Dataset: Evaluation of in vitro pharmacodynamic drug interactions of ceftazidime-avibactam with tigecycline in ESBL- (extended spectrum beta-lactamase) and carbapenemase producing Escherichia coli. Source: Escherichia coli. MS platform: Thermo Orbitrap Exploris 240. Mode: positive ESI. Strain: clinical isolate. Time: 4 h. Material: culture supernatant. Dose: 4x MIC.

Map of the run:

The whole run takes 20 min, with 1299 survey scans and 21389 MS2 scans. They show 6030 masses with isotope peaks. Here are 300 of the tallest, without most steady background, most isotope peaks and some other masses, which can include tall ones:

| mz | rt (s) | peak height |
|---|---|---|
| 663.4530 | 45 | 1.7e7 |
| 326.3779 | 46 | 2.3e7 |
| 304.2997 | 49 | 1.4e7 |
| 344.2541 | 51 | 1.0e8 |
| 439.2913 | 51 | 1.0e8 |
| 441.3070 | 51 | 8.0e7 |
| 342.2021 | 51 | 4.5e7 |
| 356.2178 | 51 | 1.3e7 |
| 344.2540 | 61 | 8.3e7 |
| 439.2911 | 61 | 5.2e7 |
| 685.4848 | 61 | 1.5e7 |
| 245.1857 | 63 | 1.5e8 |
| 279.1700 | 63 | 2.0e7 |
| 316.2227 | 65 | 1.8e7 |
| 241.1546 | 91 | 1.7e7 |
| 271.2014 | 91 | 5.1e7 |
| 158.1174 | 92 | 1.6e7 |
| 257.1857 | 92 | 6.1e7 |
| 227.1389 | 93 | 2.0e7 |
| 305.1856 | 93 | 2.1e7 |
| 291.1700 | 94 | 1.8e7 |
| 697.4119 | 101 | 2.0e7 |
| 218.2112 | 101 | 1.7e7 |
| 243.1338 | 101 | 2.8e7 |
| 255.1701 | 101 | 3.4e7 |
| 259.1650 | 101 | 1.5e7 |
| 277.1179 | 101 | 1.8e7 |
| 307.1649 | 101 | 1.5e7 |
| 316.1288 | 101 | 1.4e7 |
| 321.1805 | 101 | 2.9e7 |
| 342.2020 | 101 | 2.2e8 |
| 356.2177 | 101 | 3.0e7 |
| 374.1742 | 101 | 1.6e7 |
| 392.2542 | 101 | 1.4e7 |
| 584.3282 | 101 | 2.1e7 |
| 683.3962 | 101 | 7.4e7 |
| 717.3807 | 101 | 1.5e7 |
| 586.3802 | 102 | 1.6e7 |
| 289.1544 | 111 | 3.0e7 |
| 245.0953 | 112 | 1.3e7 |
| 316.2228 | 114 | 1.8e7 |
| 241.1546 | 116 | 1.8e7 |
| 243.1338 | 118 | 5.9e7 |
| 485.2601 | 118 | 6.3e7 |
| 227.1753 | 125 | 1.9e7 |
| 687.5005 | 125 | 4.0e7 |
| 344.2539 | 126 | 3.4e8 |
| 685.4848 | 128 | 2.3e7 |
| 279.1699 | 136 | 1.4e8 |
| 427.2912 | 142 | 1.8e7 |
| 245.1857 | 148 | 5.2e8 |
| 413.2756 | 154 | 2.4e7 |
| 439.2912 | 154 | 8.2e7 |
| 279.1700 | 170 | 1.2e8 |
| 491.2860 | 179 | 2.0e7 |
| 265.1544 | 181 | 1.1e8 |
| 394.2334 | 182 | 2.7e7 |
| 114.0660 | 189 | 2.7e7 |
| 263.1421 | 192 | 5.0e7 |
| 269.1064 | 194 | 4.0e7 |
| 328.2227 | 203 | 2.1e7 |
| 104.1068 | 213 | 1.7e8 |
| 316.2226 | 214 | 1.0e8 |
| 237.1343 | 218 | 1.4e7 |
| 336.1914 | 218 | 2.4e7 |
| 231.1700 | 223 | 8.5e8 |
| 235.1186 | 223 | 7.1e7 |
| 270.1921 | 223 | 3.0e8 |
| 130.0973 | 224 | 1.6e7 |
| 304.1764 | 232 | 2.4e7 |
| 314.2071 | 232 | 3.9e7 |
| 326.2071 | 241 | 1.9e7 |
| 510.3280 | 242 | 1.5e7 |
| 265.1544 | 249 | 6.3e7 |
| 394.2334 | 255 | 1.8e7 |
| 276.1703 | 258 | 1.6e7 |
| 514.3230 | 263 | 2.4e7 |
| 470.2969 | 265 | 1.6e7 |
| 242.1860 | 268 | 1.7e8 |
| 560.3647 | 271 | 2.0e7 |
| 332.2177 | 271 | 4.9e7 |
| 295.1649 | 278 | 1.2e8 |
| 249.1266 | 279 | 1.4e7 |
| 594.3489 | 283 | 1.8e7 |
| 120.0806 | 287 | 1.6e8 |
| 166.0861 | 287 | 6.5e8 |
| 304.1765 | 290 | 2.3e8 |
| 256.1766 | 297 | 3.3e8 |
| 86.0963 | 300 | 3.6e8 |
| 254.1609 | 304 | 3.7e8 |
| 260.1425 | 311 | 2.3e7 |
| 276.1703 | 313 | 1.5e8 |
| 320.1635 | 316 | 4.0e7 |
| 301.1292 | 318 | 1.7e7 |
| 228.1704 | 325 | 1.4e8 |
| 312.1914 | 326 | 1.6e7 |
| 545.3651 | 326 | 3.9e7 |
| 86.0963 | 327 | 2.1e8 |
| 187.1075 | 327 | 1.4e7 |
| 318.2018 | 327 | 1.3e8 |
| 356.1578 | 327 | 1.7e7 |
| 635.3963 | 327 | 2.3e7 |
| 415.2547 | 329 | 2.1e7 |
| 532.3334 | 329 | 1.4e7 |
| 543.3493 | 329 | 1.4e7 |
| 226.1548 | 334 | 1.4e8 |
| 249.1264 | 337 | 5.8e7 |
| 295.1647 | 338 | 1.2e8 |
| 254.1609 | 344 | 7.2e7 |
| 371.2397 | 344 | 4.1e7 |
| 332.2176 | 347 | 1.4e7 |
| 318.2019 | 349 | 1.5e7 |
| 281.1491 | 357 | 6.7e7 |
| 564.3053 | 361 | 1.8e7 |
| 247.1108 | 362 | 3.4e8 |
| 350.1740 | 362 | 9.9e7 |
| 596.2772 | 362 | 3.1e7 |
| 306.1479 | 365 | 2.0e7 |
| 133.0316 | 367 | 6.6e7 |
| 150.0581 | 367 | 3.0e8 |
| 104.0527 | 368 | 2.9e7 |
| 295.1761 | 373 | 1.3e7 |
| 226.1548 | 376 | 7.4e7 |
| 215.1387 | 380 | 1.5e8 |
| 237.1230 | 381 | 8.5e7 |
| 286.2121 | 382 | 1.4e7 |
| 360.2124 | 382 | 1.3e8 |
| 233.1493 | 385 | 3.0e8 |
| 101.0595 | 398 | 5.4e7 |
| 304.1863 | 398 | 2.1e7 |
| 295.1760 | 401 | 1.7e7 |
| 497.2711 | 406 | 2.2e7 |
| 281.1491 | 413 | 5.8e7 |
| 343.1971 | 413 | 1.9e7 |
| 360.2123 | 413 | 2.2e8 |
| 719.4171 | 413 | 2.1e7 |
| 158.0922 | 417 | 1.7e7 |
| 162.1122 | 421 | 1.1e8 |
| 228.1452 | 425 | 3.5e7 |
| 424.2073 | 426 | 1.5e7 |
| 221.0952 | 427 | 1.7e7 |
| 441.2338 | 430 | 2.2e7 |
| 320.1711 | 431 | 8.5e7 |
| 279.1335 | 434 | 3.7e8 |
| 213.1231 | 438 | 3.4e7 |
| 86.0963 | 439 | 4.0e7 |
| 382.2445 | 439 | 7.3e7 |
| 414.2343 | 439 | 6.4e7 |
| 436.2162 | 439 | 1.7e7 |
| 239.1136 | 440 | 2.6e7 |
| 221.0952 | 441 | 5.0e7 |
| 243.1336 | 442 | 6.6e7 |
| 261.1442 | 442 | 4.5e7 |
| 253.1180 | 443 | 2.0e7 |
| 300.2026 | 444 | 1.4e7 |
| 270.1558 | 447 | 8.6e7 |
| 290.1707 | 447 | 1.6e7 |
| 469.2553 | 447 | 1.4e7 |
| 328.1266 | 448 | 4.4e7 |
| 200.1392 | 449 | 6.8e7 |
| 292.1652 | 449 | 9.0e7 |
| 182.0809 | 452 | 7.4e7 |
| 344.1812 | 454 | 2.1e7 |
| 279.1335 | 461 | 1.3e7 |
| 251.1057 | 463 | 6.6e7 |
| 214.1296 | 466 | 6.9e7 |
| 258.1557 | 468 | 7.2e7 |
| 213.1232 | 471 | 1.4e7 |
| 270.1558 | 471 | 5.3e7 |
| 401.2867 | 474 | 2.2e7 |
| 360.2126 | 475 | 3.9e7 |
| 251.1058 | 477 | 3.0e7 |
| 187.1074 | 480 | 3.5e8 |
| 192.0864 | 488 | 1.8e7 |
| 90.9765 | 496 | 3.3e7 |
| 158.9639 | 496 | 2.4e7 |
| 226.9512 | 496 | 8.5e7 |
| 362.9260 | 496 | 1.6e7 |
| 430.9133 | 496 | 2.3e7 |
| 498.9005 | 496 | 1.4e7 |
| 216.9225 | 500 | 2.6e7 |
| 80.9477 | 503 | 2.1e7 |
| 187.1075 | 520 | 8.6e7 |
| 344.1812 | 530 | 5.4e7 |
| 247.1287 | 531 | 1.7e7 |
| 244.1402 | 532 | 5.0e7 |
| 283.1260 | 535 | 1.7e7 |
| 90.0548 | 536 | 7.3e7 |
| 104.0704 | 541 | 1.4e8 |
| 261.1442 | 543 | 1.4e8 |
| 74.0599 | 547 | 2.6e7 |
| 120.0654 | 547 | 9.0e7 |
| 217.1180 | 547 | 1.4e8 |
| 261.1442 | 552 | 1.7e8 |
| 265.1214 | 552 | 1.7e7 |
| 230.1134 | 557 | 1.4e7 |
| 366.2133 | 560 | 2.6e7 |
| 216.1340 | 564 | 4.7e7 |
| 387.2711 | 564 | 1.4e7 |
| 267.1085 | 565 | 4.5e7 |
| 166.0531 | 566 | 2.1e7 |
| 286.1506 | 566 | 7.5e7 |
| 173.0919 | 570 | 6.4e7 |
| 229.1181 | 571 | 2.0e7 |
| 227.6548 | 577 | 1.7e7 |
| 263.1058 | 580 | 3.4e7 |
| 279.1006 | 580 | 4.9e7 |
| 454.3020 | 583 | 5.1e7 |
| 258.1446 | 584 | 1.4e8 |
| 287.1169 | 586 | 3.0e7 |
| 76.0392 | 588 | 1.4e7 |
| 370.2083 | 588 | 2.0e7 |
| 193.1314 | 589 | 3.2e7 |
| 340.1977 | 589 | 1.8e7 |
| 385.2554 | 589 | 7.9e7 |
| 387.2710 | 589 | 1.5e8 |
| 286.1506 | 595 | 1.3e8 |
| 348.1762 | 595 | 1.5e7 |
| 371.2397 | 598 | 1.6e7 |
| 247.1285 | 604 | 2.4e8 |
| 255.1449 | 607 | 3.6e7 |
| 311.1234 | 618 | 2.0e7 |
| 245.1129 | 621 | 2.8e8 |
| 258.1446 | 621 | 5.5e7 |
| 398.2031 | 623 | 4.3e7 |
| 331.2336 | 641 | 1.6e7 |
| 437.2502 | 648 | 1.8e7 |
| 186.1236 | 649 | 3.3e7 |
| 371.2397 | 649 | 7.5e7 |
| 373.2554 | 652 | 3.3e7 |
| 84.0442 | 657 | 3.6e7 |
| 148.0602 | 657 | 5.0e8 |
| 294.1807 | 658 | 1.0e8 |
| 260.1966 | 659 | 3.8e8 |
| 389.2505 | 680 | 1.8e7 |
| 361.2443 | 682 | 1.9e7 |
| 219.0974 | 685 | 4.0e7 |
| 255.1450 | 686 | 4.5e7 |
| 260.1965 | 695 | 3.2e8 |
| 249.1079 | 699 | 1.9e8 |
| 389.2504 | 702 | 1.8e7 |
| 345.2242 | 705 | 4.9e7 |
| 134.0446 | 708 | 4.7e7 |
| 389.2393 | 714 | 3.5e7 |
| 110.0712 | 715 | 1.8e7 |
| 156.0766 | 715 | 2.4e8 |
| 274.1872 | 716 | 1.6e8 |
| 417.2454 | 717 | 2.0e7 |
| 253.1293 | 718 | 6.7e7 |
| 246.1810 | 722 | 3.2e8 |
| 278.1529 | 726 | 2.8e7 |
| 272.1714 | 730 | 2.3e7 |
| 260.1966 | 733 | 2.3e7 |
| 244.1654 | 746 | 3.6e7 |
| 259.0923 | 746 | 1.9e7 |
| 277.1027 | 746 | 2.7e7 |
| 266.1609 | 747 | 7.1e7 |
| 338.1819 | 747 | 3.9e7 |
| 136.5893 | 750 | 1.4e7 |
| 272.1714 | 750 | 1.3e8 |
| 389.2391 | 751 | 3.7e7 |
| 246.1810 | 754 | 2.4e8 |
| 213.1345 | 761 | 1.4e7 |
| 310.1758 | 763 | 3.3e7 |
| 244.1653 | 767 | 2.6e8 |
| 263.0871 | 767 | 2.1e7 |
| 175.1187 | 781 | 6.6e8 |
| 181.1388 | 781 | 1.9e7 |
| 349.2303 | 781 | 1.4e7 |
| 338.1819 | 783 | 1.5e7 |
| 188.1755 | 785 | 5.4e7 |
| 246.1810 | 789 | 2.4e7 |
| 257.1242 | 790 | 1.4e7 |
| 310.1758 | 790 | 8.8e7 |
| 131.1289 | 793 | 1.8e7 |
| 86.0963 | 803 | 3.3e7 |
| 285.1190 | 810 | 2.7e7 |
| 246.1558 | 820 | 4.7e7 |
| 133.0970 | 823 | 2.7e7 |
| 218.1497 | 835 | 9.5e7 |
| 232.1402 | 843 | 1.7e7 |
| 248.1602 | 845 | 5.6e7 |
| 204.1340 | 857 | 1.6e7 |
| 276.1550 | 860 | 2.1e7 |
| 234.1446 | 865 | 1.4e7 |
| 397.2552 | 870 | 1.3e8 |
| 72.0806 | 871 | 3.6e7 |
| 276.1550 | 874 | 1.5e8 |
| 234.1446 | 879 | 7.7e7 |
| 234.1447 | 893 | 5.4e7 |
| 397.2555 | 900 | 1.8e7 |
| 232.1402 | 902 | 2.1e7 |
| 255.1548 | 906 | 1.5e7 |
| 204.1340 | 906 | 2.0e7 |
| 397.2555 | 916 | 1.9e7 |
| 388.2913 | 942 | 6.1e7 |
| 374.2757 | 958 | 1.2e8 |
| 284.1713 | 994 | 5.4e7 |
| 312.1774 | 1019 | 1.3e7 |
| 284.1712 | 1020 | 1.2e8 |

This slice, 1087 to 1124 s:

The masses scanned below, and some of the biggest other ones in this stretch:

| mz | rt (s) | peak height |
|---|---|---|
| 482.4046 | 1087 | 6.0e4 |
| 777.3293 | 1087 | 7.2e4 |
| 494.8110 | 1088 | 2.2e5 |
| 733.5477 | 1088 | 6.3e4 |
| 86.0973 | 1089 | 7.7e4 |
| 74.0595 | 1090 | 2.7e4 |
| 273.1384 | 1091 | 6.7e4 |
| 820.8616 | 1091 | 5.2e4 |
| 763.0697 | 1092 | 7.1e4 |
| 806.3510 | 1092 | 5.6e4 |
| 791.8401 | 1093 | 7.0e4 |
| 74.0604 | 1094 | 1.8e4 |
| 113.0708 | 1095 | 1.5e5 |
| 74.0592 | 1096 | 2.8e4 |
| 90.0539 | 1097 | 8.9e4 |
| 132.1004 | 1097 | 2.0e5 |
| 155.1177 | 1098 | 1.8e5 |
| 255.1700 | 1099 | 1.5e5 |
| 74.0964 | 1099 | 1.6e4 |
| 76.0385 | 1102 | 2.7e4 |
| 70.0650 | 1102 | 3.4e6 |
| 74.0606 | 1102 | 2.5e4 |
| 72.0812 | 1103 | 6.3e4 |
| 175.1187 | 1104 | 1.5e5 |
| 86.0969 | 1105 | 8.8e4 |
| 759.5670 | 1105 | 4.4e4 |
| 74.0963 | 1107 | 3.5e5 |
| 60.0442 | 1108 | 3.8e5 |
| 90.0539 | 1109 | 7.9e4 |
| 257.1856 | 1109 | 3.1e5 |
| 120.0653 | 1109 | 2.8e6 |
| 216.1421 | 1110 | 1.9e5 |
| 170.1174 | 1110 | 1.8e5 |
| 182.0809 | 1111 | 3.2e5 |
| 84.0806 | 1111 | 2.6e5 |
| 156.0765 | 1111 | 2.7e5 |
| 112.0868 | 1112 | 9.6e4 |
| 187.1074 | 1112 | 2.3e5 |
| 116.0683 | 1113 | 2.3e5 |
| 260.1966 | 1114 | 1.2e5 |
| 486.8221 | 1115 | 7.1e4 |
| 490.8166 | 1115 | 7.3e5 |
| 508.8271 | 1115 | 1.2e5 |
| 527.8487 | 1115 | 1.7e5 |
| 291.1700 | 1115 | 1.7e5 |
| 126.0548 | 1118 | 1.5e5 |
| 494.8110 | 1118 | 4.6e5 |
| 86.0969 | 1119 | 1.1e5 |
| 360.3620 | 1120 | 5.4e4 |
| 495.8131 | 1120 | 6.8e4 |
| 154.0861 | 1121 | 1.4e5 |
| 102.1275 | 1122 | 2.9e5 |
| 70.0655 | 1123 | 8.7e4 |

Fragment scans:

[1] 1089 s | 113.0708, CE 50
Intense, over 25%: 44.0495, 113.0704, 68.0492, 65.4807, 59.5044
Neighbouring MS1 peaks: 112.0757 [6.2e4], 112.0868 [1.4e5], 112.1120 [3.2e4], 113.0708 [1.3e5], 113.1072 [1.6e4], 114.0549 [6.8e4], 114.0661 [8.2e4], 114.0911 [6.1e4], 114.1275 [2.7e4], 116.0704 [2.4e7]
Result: C5H9N2O+; most likely C5H8N2O as [M+H]+. No structure assigned.
Chance of each structure for C5H8N2O [M+H]+:
2,4-dimethyl-1,2-dihydroimidazol-5-one, CC1=NC(C)NC1=O: 21%
3-imino-1-methylpyrrolidin-2-one, CN1CCC(=N)C1=O: 3%
not listed: 76%
Assigned peaks:
44.0495: C2H6N+ (C3H3NO lost)
68.0492: C4H6N+ (CH3NO lost)
113.0704: precursor

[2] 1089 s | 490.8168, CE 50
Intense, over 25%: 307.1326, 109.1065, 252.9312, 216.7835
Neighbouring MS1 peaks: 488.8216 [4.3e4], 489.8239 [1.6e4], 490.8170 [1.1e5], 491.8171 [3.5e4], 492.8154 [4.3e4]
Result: Likely inorganic or metal-containing ion. This scan alone may not settle the call.

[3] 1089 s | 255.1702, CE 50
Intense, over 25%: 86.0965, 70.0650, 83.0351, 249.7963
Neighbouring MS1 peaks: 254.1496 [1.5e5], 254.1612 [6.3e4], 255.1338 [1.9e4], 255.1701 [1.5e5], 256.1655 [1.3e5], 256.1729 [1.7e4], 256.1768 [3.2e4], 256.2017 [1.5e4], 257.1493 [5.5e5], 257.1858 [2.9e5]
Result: Best ion formula, uncertain: C13H23N2O3+.
Assigned peaks:
70.0650: C4H8N+
86.0965: C5H12N+

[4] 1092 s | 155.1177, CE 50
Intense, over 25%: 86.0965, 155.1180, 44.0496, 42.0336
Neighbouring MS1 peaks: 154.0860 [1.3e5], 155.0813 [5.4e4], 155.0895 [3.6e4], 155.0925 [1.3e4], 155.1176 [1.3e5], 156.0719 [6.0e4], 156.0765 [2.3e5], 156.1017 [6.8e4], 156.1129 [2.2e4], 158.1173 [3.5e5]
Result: C8H15N2O+; most likely C8H14N2O as [M+H]+. No structure assigned.
Assigned peaks:
42.0336: C2H4N+
44.0496: C2H6N+
86.0965: C5H12N+ (C3H3NO lost)
155.1180: precursor

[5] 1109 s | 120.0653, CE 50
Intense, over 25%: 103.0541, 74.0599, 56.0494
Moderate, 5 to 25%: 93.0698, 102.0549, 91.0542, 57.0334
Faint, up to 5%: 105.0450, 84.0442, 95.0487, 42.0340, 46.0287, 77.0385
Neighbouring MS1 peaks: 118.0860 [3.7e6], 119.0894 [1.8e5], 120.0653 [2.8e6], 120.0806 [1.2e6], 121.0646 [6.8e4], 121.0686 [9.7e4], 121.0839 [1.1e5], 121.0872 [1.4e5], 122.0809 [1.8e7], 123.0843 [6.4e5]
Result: The ion is C4H10NO3+.
Assigned peaks:
56.0494: C3H6N+ (CH2O2 + H2O lost)
57.0334: C3H5O+ (CH5NO2 lost)
74.0599: C3H8NO+ (CH2O2 lost)
102.0549: C4H8NO2+ (H2O lost)

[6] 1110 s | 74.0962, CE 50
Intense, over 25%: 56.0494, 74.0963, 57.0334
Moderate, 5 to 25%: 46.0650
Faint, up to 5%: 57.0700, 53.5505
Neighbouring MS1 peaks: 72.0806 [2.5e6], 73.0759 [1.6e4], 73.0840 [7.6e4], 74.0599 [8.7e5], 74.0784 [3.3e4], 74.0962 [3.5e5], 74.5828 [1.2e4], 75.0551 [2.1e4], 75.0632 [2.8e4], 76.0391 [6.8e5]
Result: C4H12N+; most likely C4H11N as [M+H]+. No structure assigned. The spectrum may be mixed.

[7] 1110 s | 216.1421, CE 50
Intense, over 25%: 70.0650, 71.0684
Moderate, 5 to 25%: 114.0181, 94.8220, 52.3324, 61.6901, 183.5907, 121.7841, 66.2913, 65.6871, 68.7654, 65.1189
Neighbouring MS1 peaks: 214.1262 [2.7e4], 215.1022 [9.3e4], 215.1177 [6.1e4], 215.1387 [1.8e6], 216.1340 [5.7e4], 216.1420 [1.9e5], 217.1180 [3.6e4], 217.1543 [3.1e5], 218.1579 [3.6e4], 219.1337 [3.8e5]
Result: C10H19N2O3+; most likely C10H18N2O3 as [M+H]+. No structure assigned. Class: Carboxylic acids and derivatives. The selected precursor is its M+1 isotope peak.

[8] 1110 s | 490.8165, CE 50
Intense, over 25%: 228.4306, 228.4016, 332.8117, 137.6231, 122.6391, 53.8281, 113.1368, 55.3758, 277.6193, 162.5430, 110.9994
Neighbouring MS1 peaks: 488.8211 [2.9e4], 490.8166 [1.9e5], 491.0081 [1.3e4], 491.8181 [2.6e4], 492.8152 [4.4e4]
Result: Likely inorganic or metal-containing ion. This scan alone may not settle the call.

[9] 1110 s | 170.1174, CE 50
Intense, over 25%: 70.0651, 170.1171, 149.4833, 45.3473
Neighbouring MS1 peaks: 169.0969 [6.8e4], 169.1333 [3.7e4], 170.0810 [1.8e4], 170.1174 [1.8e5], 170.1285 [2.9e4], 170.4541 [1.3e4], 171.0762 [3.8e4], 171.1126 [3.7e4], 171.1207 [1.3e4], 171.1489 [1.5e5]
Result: C9H16NO2+; most likely C9H15NO2 as [M+H]+. No structure assigned. This scan alone may not settle the call.
Assigned peaks:
70.0651: C4H8N+
170.1171: precursor

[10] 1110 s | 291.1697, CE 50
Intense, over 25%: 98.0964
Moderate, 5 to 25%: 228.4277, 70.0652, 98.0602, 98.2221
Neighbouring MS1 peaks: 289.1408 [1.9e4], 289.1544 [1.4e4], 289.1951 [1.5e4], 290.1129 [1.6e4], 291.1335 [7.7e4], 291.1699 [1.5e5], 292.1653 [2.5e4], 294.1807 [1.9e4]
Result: [M+H]+ of C16H22N2O3; a weak lead is ethyl piperidinoacetylaminobenzoate, CCOC(=O)c1ccc(NC(=O)CN2CCCCC2)cc1 or something close to it.
Chance of each structure for C16H22N2O3 [M+H]+:
ethyl piperidinoacetylaminobenzoate, CCOC(=O)c1ccc(NC(=O)CN2CCCCC2)cc1: 42%
CN1CCCCC1C(=O)NC(Cc1ccccc1)C(=O)O: 5%
not listed: 53%
Assigned peaks:
70.0652: C4H8N+
98.0602: C5H8NO+
98.0964: C6H12N+

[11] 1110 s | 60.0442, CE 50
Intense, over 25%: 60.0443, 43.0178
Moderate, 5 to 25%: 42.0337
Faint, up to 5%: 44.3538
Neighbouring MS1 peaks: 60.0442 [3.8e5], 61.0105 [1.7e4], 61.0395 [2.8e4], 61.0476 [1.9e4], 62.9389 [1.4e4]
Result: The ion is C2H6NO+. May be an in-source fragment.
Assigned peaks:
42.0337: C2H4N+ (H2O lost)
43.0178: C2H3O+ (NH3 lost)
60.0443: precursor

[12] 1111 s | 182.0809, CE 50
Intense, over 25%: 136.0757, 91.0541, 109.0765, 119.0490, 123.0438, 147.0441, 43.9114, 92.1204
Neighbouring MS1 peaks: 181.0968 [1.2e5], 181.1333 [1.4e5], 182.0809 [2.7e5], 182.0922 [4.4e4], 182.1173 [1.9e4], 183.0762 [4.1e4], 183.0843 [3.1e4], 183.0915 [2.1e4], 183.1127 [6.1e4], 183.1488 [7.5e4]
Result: [M+H]+ of C9H11NO3, probably Tyrosine, NC(Cc1ccc(O)cc1)C(=O)O.
Chance of each structure for C9H11NO3 [M+H]+:
Tyrosine, NC(Cc1ccc(O)cc1)C(=O)O: 89%
not listed: 11%
Assigned peaks:
91.0541: C7H7+ benzyl/tropylium
119.0490: C8H7O+ (CH5NO2 lost)
123.0438: C7H7O2+ (C2H5NO lost)
136.0757: C8H10NO+ tyrosine immonium
147.0441: C9H7O2+ (H2O + NH3 lost)

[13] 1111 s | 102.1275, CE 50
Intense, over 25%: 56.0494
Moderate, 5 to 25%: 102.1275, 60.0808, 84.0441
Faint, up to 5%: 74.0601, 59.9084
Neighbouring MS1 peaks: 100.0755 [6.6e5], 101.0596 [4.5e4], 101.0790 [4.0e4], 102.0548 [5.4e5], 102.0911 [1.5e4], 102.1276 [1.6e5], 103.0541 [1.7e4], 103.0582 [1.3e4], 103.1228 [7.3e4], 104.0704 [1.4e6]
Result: The ion is C6H16N+. The spectrum may be mixed.

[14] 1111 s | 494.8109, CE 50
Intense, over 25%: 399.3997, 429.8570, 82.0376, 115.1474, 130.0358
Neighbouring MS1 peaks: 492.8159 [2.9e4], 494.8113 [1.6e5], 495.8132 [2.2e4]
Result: Likely inorganic or metal-containing ion. This scan alone may not settle the call.

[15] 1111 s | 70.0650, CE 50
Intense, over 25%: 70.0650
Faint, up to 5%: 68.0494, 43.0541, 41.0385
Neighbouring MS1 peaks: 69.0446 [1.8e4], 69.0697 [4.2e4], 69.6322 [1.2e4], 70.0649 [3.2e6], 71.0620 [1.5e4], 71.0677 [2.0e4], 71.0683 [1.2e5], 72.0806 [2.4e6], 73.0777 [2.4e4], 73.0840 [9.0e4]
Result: The ion is C4H8N+.
Assigned peaks:
41.0385: C3H5+ (CH3N lost)
43.0541: C3H7+ (HCN lost)
70.0650: precursor

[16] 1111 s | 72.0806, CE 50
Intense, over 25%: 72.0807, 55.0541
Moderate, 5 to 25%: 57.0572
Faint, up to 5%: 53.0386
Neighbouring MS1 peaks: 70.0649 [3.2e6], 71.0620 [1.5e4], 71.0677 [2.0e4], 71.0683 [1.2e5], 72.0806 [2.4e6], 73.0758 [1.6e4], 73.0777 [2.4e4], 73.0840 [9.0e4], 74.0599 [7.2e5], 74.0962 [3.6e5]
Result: The ion is C4H10N+. May be an in-source fragment.
Assigned peaks:
55.0541: C4H7+ (NH3 lost)
72.0807: precursor

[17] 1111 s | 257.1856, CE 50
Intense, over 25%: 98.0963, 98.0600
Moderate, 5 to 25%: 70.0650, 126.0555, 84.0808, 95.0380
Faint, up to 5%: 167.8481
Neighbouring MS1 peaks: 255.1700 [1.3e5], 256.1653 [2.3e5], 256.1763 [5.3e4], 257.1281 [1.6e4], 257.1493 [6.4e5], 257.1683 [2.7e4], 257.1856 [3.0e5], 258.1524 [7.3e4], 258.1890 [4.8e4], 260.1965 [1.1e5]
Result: Best ion formula, uncertain: C13H25N2O3+. The spectrum may be mixed.
Assigned peaks:
70.0650: C4H8N+
84.0808: C5H10N+
98.0600: C5H8NO+
98.0963: C6H12N+
126.0555: C6H8NO2+

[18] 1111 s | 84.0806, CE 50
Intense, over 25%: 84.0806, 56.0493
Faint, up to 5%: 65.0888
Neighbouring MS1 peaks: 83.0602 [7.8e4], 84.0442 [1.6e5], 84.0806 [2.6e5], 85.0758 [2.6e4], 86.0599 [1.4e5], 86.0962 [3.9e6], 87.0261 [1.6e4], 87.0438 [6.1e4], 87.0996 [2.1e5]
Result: The ion is C5H10N+. This scan alone may not settle the call.
Assigned peaks:
56.0493: C3H6N+ (C2H4 lost)
84.0806: precursor

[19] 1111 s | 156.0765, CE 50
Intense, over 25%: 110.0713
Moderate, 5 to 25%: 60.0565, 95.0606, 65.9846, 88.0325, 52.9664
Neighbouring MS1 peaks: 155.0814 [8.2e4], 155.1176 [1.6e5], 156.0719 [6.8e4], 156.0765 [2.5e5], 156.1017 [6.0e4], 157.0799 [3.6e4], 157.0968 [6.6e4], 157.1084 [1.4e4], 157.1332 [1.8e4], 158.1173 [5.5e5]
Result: [M+H]+ of C6H9N3O2; best candidate, uncertain: histidine, NC(Cc1c[nH]cn1)C(=O)O. Class: Carboxylic acids and derivatives.
Chance of each structure for C6H9N3O2 [M+H]+:
histidine, NC(Cc1c[nH]cn1)C(=O)O: 52%
2-amino-1,3-diazabicyclo[3.2.0]hept-2-ene-7-carboxylic acid, NC1=NCC2CC(C(=O)O)N12: 4%
not listed: 44%
Assigned peaks:
95.0606: C5H7N2+ (CH3NO2 lost)
110.0713: C5H8N3+ (CH2O2 lost)

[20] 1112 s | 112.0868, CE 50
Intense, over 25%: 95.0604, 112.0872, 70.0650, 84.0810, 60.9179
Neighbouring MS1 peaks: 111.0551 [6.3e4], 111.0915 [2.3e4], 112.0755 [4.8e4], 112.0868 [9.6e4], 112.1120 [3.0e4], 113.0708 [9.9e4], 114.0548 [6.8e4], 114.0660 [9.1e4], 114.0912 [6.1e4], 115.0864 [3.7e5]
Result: C5H10N3+; most likely C5H9N3 as [M+H]+. No structure assigned.
Chance of each structure for C5H9N3 [M+H]+:
Betazole, NCCc1ccn[nH]1: 14%
not listed: 86%
Assigned peaks:
70.0650: C4H8N+ (CH2N2 lost)
95.0604: C5H7N2+ (NH3 lost)
112.0872: precursor

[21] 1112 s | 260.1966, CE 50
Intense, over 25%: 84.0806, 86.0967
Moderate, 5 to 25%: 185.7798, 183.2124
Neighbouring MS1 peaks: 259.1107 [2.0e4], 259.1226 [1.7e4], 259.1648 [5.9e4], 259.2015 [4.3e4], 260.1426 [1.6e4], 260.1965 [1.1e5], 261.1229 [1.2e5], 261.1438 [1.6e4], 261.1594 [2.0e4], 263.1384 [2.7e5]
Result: Likely H-Lys-Leu-OH, CC(C)CC(NC(=O)C(N)CCCCN)C(=O)O or a close isomer (C12H25N3O3, [M+H]+). Class: Carboxylic acids and derivatives.
Chance of each structure for C12H25N3O3 [M+H]+:
H-Lys-Leu-OH, CC(C)CC(NC(=O)C(N)CCCCN)C(=O)O: 16%
not listed: 84%
Assigned peaks:
84.0806: C5H10N+
86.0967: C5H12N+

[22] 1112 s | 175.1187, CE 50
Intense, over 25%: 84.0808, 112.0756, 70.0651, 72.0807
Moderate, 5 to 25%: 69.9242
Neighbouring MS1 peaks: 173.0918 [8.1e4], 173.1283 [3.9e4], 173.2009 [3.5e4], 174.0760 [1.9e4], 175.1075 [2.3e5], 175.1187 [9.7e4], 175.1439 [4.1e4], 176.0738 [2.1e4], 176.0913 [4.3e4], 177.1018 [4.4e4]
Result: C6H15N4O2+; most likely C6H14N4O2 as [M+H]+. No structure assigned. The spectrum may be mixed.
Chance of each structure for C6H14N4O2 [M+H]+:
Arginine, NC(N)=NCCCC(N)C(=O)O: 8%
2-amino-6-(aminodiazenyl)hexanoic acid, NN=NCCCCC(N)C(=O)O: 5%
6-amino-2-(aminodiazenyl)hexanoic acid, NCCCCC(N=NN)C(=O)O: 4%
not listed: 83%
Assigned peaks:
70.0651: C4H8N+
72.0807: C4H10N+
84.0808: C5H10N+ (CH5N3O2 lost)

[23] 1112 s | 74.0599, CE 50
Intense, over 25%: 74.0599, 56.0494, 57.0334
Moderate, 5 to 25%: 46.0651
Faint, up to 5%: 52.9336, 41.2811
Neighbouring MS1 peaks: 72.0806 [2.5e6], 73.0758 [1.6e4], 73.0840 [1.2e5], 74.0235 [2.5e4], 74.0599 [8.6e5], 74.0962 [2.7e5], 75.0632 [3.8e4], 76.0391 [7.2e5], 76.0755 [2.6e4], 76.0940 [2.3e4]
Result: C3H8NO+; most likely C3H7NO as [M+H]+. No structure assigned.
Chance of each structure for C3H7NO [M+H]+:
Aminoacetone, CC(=O)CN: 39%
Propanamide, CCC(N)=O: 9%
2-aminoprop-2-en-1-ol, C=C(N)CO: 3%
not listed: 49%
Assigned peaks:
46.0651: C2H8N+ (CO lost)
56.0494: C3H6N+ (H2O lost)
57.0334: C3H5O+ (NH3 lost)
74.0599: precursor

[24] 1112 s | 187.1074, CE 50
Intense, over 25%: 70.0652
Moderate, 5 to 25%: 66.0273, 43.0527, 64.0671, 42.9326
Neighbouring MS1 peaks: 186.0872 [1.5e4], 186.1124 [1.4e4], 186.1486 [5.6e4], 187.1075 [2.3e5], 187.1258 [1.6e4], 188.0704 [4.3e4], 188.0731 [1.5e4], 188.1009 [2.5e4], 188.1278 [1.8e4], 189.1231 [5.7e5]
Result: C8H15N2O3+; most likely C8H14N2O3 as [M+H]+. No structure assigned. Class: Carboxylic acids and derivatives.
Chance of each structure for C8H14N2O3 [M+H]+:
Alanyl-proline, CC(N)C(=O)N1CCCC1C(=O)O: 35%
Methyl prolylglycinate, COC(=O)CNC(=O)C1CCCN1: 3%
not listed: 62%
Assigned peaks:
70.0652: C4H8N+

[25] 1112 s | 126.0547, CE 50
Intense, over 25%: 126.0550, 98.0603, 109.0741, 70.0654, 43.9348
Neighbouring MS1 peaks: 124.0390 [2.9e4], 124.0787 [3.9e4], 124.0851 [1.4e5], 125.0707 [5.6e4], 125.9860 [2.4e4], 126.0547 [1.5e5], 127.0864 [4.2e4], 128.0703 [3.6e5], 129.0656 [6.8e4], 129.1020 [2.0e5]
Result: C6H8NO2+; most likely C6H7NO2 as [M+H]+. No structure assigned.
Chance of each structure for C6H7NO2 [M+H]+:
3-azabicyclo[3.2.0]hepta-1,4-diene-2,4-diol, Oc1[nH]c(O)c2c1CC2: 4%
4-methyl-5-methylidenepyrrolidine-2,3-dione, C=C1NC(=O)C(=O)C1C: 4%
2-azabicyclo[2.2.1]heptane-5,6-dione, O=C1C(=O)C2CC1CN2: 3%
not listed: 89%
Assigned peaks:
70.0654: C4H8N+ (C2O2 lost)
98.0603: C5H8NO+ (CO lost)
126.0550: precursor

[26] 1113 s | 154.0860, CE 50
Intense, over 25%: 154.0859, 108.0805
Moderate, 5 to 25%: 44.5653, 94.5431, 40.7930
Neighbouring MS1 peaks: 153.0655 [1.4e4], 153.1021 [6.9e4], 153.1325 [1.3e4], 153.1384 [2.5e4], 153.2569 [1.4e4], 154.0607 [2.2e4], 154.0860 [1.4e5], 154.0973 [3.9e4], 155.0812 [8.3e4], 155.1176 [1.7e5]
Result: The ion is C8H12NO2+. This scan alone may not settle the call.

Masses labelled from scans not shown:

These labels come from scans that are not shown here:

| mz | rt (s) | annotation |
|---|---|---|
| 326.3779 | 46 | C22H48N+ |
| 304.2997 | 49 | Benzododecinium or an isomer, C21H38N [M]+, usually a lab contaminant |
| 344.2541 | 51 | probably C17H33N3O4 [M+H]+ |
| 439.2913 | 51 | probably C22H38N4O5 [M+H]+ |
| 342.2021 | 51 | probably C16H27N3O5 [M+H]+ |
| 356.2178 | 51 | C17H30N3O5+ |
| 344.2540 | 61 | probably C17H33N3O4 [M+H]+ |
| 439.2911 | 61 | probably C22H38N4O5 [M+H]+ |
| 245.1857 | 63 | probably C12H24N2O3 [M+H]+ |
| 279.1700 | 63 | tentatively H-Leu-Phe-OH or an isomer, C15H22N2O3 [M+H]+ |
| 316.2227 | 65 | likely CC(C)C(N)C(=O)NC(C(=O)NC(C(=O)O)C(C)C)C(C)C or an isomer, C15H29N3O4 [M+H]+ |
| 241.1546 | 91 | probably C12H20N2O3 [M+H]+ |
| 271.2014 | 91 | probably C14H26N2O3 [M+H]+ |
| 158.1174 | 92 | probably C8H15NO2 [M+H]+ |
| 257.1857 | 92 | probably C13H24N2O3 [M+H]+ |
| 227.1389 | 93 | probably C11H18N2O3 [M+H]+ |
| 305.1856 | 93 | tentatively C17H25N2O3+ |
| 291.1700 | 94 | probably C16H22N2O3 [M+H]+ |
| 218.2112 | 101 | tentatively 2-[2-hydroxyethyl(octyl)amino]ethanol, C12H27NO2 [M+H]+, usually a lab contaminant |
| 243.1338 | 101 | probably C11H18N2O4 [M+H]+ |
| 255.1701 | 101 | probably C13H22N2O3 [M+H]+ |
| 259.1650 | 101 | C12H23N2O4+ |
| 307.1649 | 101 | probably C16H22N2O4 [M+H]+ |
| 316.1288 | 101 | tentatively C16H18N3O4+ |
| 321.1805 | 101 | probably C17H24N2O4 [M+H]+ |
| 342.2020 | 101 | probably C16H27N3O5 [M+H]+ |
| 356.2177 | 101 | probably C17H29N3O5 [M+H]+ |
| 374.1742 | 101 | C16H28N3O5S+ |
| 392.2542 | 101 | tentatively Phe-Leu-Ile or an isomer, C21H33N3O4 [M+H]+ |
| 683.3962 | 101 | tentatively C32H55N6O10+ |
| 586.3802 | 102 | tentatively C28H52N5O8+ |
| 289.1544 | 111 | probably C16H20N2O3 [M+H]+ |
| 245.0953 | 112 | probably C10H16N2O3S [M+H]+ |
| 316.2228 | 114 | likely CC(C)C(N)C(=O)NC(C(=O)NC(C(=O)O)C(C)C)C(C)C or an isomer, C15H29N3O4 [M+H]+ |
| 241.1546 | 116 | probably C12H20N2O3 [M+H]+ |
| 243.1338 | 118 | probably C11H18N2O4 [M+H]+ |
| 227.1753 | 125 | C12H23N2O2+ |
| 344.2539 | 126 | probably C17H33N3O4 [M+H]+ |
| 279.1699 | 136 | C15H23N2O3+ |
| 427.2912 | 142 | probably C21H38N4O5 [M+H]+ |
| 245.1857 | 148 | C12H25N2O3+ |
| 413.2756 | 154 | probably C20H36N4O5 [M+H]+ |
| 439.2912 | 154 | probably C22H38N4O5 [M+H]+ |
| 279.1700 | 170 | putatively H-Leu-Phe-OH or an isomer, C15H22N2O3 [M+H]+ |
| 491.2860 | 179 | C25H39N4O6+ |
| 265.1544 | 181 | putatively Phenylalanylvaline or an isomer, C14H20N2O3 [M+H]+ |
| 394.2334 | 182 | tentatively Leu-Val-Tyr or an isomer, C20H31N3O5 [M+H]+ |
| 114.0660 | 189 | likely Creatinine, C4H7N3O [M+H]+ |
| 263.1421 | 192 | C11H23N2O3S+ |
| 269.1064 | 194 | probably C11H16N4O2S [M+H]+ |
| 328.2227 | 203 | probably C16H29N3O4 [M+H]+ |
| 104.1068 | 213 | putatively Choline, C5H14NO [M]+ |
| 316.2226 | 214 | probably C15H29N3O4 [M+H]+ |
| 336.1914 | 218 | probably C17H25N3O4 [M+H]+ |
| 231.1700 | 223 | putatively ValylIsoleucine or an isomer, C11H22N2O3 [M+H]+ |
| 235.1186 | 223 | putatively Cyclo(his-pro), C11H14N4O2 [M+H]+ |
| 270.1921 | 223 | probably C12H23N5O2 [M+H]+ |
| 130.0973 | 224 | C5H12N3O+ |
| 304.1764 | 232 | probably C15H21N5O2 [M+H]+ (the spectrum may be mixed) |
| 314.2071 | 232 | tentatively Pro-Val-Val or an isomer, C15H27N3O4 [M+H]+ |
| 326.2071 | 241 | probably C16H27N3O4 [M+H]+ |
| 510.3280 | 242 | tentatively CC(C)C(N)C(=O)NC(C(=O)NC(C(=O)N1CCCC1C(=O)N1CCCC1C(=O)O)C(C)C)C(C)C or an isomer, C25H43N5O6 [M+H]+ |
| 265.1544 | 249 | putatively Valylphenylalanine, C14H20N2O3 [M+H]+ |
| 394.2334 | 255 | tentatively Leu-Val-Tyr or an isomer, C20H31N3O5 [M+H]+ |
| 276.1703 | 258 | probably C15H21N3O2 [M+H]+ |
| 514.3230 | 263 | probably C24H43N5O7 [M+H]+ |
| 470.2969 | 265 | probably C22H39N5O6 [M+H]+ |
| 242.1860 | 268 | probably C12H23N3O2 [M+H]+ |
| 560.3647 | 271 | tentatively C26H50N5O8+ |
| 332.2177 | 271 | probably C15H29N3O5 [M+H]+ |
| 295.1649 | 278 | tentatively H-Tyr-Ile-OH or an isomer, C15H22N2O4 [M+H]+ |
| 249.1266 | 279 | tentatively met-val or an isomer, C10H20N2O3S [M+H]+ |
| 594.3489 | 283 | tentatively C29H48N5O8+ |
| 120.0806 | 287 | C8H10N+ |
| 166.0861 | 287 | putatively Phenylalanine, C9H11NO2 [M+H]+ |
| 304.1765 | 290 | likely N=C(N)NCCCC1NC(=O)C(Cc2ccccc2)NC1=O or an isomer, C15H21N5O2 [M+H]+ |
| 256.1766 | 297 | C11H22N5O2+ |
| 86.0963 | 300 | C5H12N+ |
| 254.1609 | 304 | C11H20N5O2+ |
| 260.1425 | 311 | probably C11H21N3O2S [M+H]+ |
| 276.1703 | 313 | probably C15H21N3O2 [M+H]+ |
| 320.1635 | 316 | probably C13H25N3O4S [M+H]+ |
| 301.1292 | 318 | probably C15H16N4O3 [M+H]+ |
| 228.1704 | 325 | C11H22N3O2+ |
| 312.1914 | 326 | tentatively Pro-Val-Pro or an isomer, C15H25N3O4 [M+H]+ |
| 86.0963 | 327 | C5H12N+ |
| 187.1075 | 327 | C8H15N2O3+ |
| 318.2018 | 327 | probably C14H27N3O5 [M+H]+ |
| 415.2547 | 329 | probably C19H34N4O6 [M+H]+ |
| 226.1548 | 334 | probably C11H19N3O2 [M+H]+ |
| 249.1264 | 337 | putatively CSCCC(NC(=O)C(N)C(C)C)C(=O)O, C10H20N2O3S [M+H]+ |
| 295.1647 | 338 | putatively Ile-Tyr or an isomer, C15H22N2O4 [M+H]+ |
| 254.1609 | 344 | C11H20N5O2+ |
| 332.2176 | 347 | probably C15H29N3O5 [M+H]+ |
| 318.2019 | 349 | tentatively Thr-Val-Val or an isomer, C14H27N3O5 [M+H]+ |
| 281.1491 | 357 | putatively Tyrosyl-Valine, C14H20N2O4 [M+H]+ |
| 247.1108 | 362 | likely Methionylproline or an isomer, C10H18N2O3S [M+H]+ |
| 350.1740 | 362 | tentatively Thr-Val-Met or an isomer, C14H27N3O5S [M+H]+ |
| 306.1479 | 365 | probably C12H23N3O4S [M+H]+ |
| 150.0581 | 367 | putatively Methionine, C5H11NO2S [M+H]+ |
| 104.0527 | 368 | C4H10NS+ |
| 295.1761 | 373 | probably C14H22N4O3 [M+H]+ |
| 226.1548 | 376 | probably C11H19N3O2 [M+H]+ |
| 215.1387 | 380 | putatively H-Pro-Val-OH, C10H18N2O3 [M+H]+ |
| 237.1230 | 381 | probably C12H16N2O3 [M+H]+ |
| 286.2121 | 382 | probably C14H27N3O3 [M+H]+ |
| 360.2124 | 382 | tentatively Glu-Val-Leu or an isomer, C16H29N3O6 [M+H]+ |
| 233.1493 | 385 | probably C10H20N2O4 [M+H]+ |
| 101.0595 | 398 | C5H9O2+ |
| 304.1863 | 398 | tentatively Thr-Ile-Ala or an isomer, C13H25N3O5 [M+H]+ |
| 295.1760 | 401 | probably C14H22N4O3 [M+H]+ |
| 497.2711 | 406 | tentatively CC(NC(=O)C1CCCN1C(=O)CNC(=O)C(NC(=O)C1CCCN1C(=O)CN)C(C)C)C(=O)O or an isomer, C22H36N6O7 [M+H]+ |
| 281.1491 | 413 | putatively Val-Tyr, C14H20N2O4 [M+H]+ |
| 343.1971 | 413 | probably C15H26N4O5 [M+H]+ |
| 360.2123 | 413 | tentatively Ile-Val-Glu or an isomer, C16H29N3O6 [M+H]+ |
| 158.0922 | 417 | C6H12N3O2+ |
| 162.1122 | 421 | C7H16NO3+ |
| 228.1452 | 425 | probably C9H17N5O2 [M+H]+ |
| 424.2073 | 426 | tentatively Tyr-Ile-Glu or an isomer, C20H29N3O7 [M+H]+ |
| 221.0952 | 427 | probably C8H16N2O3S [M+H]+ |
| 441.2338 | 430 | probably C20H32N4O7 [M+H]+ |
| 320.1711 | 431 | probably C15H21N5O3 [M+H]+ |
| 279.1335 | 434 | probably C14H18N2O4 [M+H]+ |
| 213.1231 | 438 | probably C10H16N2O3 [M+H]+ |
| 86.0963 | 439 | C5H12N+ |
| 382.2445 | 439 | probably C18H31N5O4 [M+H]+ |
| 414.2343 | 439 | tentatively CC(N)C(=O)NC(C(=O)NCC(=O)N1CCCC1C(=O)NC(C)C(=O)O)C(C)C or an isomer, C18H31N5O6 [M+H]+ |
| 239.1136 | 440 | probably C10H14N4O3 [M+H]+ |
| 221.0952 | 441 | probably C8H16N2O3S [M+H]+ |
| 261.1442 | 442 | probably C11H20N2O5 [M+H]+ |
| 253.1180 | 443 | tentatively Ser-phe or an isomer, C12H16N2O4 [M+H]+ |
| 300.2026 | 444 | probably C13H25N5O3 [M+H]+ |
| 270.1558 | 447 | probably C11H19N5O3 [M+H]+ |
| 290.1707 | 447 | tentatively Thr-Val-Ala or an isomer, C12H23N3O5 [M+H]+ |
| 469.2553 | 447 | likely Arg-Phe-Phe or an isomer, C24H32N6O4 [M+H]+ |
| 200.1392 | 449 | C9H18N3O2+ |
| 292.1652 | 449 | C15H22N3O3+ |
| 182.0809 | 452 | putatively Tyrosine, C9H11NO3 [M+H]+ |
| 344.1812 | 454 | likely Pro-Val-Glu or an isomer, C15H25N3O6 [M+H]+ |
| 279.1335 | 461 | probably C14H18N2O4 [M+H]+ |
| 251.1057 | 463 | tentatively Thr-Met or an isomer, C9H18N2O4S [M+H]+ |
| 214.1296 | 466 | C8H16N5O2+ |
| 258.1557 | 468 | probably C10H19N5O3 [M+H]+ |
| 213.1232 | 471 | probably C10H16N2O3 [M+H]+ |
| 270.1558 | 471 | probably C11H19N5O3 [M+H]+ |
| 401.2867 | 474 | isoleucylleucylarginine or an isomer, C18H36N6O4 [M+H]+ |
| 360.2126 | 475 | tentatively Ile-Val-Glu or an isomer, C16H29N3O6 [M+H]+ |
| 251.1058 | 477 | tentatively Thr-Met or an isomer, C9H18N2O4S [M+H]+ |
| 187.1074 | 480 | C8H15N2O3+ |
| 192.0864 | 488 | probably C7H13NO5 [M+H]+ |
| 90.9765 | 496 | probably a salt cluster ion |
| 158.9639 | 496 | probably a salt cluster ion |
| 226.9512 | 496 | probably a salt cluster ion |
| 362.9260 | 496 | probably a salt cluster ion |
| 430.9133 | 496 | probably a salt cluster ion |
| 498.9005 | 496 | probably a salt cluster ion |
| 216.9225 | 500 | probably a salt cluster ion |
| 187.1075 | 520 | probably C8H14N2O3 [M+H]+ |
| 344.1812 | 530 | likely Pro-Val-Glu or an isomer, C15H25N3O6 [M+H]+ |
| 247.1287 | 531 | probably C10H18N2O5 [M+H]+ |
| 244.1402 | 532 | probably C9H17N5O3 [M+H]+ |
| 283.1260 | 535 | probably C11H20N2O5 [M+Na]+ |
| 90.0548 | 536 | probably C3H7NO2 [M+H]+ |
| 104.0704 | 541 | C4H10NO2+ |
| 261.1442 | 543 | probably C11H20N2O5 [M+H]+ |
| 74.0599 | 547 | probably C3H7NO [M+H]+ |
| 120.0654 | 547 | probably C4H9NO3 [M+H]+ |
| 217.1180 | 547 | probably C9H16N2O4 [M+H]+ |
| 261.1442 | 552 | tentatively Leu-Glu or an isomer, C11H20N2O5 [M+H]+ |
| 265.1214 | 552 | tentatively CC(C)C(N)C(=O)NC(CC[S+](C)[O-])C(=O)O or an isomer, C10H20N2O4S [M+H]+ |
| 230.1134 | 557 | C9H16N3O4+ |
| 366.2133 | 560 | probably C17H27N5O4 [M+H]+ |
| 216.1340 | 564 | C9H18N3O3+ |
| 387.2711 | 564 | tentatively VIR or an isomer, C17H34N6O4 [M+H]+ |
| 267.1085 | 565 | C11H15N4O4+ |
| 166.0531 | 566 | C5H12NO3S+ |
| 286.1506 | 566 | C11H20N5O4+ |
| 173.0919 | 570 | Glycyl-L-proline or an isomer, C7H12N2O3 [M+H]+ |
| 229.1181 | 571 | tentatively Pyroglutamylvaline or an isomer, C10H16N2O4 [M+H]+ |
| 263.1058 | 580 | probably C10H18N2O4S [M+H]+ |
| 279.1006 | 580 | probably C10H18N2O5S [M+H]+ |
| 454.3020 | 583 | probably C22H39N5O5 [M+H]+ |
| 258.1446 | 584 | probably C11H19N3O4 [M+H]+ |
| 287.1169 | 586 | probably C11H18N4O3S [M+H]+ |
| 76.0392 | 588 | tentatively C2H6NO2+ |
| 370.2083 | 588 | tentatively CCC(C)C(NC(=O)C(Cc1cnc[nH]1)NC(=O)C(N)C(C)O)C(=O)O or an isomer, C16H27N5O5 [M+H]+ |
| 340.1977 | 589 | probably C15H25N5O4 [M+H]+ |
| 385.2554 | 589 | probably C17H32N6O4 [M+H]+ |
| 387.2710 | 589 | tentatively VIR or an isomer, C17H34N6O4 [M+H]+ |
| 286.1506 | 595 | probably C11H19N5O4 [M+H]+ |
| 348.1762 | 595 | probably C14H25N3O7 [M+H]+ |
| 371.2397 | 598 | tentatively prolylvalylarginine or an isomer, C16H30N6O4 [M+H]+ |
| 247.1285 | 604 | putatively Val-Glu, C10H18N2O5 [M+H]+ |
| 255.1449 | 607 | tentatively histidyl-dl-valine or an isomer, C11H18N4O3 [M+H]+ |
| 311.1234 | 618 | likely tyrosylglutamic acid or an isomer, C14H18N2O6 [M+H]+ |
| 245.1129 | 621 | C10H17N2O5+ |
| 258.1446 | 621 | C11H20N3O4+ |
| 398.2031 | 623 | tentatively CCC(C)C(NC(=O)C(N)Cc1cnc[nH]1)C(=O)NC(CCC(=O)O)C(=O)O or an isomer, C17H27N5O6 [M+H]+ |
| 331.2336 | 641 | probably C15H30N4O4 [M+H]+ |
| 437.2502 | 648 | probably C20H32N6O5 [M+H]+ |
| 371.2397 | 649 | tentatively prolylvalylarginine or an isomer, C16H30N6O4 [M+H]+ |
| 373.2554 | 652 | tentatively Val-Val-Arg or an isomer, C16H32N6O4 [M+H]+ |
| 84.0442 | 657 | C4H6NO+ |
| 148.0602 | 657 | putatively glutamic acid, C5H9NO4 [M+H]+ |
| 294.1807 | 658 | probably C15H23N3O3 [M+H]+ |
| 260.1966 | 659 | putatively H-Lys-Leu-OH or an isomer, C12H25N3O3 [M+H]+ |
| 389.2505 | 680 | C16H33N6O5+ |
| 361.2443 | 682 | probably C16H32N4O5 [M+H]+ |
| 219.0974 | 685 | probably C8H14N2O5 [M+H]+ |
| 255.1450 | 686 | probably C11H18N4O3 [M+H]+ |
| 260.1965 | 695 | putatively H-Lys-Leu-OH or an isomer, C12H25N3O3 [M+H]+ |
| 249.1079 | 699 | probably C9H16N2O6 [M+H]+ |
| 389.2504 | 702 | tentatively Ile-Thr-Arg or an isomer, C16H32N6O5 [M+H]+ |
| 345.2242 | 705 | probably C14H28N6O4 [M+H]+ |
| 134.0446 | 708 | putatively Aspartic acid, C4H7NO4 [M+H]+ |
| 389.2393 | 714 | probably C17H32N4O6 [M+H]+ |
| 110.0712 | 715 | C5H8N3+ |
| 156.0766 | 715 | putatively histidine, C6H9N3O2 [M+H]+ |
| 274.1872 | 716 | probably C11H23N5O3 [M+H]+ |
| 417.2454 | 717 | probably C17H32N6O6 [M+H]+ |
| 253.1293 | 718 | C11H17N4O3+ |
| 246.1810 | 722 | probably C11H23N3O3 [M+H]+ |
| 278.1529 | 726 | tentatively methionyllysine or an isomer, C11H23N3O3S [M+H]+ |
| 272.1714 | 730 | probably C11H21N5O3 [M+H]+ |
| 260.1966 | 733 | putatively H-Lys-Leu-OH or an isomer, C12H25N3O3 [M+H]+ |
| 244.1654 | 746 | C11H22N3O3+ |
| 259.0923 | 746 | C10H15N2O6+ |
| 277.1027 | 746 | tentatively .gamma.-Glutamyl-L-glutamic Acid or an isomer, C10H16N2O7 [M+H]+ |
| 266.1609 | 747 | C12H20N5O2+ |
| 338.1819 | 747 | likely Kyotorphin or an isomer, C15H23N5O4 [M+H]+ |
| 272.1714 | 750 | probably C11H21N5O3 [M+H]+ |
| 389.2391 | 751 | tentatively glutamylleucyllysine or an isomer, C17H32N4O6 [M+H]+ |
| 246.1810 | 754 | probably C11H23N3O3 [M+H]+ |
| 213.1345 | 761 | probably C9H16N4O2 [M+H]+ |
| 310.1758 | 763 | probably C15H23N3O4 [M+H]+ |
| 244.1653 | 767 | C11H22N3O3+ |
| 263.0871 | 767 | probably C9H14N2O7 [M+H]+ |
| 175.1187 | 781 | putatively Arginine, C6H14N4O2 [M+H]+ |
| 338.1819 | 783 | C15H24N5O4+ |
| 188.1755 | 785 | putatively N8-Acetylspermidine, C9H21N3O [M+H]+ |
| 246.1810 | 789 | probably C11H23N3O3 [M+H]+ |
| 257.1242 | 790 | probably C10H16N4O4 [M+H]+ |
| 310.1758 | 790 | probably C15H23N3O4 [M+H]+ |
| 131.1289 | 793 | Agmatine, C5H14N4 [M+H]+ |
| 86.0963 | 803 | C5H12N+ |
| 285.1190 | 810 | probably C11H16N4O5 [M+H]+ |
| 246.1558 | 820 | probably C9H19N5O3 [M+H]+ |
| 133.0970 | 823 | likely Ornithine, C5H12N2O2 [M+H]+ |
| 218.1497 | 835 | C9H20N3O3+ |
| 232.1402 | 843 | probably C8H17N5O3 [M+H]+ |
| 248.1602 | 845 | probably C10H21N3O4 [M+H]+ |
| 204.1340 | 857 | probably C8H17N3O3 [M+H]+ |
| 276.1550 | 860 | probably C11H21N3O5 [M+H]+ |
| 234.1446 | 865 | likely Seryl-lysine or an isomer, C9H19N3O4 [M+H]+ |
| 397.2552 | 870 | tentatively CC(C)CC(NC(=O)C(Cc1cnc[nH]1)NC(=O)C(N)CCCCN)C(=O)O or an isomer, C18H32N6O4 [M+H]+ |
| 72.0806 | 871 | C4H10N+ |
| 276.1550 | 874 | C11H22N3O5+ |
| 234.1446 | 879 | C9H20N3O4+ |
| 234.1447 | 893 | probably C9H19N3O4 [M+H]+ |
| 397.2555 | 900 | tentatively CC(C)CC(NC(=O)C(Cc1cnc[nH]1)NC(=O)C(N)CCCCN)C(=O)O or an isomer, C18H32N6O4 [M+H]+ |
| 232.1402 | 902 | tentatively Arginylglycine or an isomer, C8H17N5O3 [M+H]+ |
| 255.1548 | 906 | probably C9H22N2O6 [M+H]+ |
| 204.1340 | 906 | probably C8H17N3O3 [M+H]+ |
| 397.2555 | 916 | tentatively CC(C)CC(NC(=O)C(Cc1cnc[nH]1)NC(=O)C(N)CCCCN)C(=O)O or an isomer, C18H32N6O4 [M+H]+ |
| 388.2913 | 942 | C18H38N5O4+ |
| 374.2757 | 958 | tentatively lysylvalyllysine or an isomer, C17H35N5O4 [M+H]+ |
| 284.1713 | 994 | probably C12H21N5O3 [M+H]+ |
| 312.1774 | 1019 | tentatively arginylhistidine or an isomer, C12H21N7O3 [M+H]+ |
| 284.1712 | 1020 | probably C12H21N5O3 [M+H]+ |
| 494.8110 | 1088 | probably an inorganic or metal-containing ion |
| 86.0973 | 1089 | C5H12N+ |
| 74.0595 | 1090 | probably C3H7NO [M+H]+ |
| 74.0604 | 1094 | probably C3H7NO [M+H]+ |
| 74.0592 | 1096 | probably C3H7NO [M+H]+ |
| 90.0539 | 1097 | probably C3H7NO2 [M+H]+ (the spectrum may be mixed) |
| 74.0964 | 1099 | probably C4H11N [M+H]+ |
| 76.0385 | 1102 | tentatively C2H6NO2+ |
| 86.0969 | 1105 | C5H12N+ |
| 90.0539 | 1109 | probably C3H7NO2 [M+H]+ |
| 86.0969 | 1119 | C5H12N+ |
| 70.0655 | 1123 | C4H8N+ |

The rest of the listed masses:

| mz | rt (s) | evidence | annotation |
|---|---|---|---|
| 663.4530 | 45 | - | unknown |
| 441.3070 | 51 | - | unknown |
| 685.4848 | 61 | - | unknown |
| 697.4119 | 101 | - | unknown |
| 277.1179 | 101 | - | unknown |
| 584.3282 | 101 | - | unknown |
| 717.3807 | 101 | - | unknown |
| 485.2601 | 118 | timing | probably [2M+H]+ of the molecule that gives 243.1338 (C11H18N2O4) |
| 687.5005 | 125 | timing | probably [2M+H]+ of the molecule that gives 344.2539 (C17H33N3O4) |
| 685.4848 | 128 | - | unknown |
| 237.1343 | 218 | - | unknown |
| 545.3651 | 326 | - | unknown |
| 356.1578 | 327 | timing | probably [M+K]+ of the molecule that gives 318.2018 (C14H27N3O5) |
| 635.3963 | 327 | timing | probably [2M+H]+ of the molecule that gives 318.2018 (C14H27N3O5) |
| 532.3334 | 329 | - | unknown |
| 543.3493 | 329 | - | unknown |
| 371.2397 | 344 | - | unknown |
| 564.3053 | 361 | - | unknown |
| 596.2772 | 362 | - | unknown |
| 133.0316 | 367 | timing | probably [M+H-NH3]+ of the molecule that gives 150.0581 (putatively Methionine) |
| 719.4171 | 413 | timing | probably [2M+H]+ of the molecule that gives 360.2123 (tentatively Ile-Val-Glu or an isomer) |
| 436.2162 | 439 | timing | probably [M+Na]+ of the molecule that gives 414.2343 (C18H31N5O6) |
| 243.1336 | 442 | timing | probably [M+H-H2O]+ of the molecule that gives 261.1442 (C11H20N2O5) |
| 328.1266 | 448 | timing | probably [M+K]+ of the molecule that gives 290.1707 (tentatively Thr-Val-Ala or an isomer) |
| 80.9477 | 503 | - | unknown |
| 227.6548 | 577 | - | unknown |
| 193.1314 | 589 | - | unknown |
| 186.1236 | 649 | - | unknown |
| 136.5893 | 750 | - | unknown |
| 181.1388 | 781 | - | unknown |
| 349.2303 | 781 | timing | probably [2M+H]+ of the molecule that gives 175.1187 (putatively Arginine) |
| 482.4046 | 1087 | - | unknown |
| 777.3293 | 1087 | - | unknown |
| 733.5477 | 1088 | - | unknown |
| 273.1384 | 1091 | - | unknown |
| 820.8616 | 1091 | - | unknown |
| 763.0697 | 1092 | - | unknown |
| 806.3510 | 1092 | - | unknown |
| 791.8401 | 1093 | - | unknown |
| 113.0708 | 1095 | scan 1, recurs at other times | probably C5H8N2O [M+H]+ (perhaps background, or a peak's tail) |
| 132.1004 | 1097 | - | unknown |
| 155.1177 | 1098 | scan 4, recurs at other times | probably C8H14N2O [M+H]+ (perhaps background, or a peak's tail) |
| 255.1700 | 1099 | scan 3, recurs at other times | tentatively C13H23N2O3+ (perhaps background, or a peak's tail) |
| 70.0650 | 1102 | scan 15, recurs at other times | C4H8N+ (perhaps background, or a peak's tail) |
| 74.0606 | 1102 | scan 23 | probably C3H7NO [M+H]+ |
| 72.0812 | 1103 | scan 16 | C4H10N+ |
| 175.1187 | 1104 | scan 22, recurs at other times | probably C6H14N4O2 [M+H]+ (the spectrum may be mixed) (perhaps background, or a peak's tail) |
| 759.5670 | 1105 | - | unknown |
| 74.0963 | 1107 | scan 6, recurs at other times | probably C4H11N [M+H]+ (the spectrum may be mixed) (perhaps background, or a peak's tail) |
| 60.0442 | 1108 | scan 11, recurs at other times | C2H6NO+ (perhaps background, or a peak's tail) |
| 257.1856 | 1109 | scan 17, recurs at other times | tentatively C13H25N2O3+ (the spectrum may be mixed) (perhaps background, or a peak's tail) |
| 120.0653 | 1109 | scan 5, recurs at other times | C4H10NO3+ (perhaps background, or a peak's tail) |
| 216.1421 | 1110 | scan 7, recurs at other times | perhaps an isotope peak of C10H19N2O3+ (perhaps background, or a peak's tail) |
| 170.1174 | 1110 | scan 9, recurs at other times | probably C9H15NO2 [M+H]+ (perhaps background, or a peak's tail) |
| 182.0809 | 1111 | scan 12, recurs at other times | likely Tyrosine, C9H11NO3 [M+H]+ (perhaps background, or a peak's tail) |
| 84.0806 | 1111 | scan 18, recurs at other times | probably C5H10N+ (perhaps background, or a peak's tail) |
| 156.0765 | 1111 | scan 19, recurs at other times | tentatively histidine, C6H9N3O2 [M+H]+ (perhaps background, or a peak's tail) |
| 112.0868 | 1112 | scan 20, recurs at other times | probably C5H9N3 [M+H]+ (perhaps background, or a peak's tail) |
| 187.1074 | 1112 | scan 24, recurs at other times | probably C8H14N2O3 [M+H]+ (perhaps background, or a peak's tail) |
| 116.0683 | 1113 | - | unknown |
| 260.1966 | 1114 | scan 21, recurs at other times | likely H-Lys-Leu-OH or an isomer, C12H25N3O3 [M+H]+ (perhaps background, or a peak's tail) |
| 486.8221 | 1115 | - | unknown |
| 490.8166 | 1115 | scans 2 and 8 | probably an inorganic or metal-containing ion |
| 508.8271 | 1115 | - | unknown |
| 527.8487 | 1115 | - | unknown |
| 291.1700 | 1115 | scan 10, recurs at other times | tentatively ethyl piperidinoacetylaminobenzoate or an isomer, C16H22N2O3 [M+H]+ (perhaps background, or a peak's tail) |
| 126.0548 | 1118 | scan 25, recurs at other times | probably C6H7NO2 [M+H]+ (perhaps background, or a peak's tail) |
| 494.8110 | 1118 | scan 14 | probably an inorganic or metal-containing ion |
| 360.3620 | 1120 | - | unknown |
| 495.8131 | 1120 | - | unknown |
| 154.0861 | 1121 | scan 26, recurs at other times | probably C8H12NO2+ (perhaps background, or a peak's tail) |
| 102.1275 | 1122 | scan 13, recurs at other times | probably C6H16N+ (the spectrum may be mixed) (perhaps background, or a peak's tail) |

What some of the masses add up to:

- At 118 s, 2 masses probably come from one molecule, C11H18N2O4: 243.1338 [M+H]+ and 485.2601 [2M+H]+.
- At 126 s, 2 masses probably come from one molecule, C17H33N3O4: 344.2539 [M+H]+ and 687.5005 [2M+H]+.
- At 327 s, 3 masses probably come from one molecule, C14H27N3O5: 318.2018 [M+H]+, 356.1578 [M+K]+ and 635.3963 [2M+H]+.
- At 367 s, 2 masses probably come from one molecule, putatively Methionine (C5H11NO2S): 150.0581 [M+H]+ and 133.0316 [M+H-NH3]+.
- At 413 s, 2 masses probably come from one molecule, tentatively Ile-Val-Glu or an isomer (C16H29N3O6): 360.2123 [M+H]+ and 719.4171 [2M+H]+.
- At 439 s, 2 masses probably come from one molecule, tentatively CC(N)C(=O)NC(C(=O)NCC(=O)N1CCCC1C(=O)NC(C)C(=O)O)C(C)C or an isomer (C18H31N5O6): 414.2343 [M+H]+ and 436.2162 [M+Na]+.
- At 442 s, 2 masses probably come from one molecule, C11H20N2O5: 261.1442 [M+H]+ and 243.1336 [M+H-H2O]+.
- At 447 s, 2 masses probably come from one molecule, tentatively Thr-Val-Ala or an isomer (C12H23N3O5): 290.1707 [M+H]+ and 328.1266 [M+K]+.
- At 781 s, 2 masses probably come from one molecule, putatively Arginine (C6H14N4O2): 175.1187 [M+H]+ and 349.2303 [2M+H]+.